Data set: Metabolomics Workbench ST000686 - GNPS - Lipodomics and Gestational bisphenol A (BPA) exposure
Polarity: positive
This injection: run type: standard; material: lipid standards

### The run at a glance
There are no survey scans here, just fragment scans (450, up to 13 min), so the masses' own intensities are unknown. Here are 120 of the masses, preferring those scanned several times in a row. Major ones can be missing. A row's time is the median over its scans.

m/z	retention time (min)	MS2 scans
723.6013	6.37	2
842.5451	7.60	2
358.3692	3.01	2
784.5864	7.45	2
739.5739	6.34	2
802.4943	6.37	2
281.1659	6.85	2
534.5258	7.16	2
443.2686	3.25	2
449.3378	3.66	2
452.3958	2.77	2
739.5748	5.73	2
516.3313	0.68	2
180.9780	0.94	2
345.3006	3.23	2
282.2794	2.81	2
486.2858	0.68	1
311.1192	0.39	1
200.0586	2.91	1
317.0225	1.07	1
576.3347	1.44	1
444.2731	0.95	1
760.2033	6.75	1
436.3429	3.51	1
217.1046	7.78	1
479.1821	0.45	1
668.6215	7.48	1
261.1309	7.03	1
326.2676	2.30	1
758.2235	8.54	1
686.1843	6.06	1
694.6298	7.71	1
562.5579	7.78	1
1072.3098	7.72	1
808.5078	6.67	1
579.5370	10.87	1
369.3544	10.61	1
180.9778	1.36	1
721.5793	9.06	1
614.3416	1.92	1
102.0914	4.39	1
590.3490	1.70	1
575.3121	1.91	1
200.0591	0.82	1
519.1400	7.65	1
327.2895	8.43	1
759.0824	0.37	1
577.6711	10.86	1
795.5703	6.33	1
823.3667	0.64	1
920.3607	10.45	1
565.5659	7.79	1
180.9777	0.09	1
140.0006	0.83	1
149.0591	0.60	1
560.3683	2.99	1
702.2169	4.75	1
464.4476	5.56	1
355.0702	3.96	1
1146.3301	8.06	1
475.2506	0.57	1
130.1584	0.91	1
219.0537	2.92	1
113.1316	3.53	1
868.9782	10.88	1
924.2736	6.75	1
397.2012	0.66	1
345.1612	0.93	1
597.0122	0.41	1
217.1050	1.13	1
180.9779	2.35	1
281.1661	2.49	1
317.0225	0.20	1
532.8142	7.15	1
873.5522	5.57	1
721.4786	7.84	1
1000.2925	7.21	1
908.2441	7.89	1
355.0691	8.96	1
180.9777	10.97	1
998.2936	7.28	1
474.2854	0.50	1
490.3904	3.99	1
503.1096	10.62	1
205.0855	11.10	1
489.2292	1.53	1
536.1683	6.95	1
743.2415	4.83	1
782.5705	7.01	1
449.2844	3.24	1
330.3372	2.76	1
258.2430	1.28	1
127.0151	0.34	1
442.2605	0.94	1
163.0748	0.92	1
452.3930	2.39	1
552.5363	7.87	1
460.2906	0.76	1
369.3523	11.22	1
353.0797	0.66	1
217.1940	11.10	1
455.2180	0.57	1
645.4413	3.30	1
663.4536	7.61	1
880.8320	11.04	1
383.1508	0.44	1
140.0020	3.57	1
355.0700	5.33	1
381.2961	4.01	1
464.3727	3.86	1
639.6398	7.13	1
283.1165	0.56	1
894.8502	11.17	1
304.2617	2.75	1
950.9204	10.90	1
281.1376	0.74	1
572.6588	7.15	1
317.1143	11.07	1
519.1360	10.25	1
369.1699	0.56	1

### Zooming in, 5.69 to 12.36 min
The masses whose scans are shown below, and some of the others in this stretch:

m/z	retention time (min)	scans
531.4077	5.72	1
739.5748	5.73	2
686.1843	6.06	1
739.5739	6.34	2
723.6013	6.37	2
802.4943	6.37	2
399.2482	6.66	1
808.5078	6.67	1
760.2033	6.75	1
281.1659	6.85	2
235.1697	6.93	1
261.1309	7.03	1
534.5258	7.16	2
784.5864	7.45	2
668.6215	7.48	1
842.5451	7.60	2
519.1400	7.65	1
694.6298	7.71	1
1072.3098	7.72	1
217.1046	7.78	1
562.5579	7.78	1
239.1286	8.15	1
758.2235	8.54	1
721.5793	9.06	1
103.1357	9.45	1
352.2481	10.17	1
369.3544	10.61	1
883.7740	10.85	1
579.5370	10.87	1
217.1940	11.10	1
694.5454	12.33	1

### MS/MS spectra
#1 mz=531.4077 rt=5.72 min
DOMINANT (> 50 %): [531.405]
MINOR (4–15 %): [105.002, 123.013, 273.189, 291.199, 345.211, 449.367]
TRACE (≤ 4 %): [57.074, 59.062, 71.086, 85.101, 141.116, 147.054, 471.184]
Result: C30H59O5S+; most likely C30H58O5S as [M+H]+. No structure assigned. Class: Carboxylic acids and derivatives. This scan alone may not settle the call.
Structure candidates for C30H58O5S [M+H]+, most likely first:
  CCCCCCCCCCCCOC(=O)CCSCCC(=O)OCCCCCCCCCCCCO (in silico) (11%)
  Didodecyl 3,3'-sulphinylbispropionate, CCCCCCCCCCCCOC(=O)CC[S+]([O-])CCC(=O)OCCCCCCCCCCCC (11%)
  CCCCCCCCCCCCOC(=O)CCSCCC(=O)OCCCCCCC(O)CCCCC (6%)
  not listed (72%)

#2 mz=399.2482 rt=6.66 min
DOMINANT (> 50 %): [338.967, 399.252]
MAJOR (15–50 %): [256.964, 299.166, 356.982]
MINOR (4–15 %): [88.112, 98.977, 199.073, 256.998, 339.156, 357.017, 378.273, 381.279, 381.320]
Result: Tentative composition C18H40O7P+.

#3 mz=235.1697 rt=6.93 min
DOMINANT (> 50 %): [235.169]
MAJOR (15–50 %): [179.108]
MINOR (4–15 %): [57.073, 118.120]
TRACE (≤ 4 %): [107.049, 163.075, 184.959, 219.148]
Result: Mass differences fit C4H8 to 179.108. Tentatively 3,5-Ditert-butyl-4-hydroxybenzaldehyde, CC(C)(C)c1cc(C=O)cc(C(C)(C)C)c1O or a related isomer (C15H22O2, [M+H]+).
Structure candidates for C15H22O2 [M+H]+, most likely first:
  3,5-Ditert-butyl-4-hydroxybenzaldehyde, CC(C)(C)c1cc(C=O)cc(C(C)(C)C)c1O (36%)
  3,5-Di-tert-butylsalicylaldehyde, CC(C)(C)c1cc(C=O)c(O)c(C(C)(C)C)c1 (20%)
  not listed (44%)

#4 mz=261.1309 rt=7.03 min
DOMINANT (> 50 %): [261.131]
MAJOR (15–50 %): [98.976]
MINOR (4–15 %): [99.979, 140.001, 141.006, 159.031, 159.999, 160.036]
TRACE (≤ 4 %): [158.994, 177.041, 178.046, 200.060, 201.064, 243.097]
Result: Likely calcium adduct ion: CaC10H25N2OS+.

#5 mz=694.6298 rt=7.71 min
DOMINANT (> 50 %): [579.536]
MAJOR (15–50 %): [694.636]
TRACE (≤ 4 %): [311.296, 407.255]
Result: Tentative composition C43H84NO5+.

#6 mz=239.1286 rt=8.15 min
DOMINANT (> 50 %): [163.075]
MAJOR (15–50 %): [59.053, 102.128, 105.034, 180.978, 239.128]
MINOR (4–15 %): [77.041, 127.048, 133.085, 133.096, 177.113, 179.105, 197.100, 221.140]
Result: C13H19O4+; most likely C13H18O4 as [M+H]+. No structure assigned. Class: Benzene and substituted derivatives.
Structure candidates for C13H18O4 [M+H]+, most likely first:
  1-(2-hydroxypropoxy)propan-2-yl benzoate, CC(O)COCC(C)OC(=O)c1ccccc1 (15%)
  1-(1-hydroxypropan-2-yloxy)propan-2-yl benzoate, CC(CO)OCC(C)OC(=O)c1ccccc1 (9%)
  2-(2-hydroxypropoxy)propyl benzoate, CC(O)COC(C)COC(=O)c1ccccc1 (4%)
  not listed (72%)

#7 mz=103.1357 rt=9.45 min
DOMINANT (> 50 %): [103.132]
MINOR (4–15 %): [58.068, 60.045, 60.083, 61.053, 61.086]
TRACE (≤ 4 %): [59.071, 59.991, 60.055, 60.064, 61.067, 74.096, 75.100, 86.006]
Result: Fragments with one fitting formula: 74.096 C4H12N+. No confident formula. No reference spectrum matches.

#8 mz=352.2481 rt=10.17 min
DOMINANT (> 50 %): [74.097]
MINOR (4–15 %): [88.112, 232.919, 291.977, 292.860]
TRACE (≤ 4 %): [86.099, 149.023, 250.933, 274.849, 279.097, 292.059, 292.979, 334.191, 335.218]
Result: Fragments with one fitting formula: 88.112 C5H14N+, 74.097 C4H12N+. Candidate ion formulas, none certain: C20H34NO4+, score 0.20. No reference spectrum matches.

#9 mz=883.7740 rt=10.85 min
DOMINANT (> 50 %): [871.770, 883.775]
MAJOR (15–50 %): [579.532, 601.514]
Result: Tentative composition C55H104NaO6+.

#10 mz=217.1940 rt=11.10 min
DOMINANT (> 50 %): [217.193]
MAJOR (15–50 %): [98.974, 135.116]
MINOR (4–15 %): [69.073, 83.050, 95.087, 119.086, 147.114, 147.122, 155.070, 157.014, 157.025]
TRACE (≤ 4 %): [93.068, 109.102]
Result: Fragments with one fitting formula: 119.086 C9H11+, 109.102 C8H13+, 95.087 C7H11+. No confident formula. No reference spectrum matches.

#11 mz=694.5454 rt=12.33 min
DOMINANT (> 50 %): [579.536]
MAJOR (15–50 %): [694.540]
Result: Tentative composition C37H77NO8P+. Another ion of the same compound would help confirm this.

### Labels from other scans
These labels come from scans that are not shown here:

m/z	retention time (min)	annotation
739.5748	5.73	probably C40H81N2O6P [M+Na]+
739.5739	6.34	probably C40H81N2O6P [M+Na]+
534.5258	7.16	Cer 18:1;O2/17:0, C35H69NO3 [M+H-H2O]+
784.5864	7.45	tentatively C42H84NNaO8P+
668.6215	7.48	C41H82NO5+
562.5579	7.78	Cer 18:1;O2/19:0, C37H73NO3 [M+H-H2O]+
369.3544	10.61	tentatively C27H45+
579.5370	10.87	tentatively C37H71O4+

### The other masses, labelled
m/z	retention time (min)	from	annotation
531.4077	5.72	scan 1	probably C30H58O5S [M+H]+
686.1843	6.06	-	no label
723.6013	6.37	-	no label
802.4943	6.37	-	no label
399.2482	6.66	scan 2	tentatively C18H40O7P+
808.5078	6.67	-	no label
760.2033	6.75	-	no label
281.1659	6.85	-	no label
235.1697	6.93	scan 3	tentatively 3,5-Ditert-butyl-4-hydroxybenzaldehyde or an isomer, C15H22O2 [M+H]+, usually a lab contaminant
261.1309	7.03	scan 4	probably a calcium adduct ion
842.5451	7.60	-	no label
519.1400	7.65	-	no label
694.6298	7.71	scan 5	tentatively C43H84NO5+
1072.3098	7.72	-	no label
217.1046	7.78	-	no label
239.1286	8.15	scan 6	probably C13H18O4 [M+H]+
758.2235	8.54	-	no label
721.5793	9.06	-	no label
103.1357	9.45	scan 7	no label
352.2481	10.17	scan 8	no label
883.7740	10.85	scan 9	tentatively C55H104NaO6+
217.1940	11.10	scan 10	no label
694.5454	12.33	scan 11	tentatively C37H77NO8P+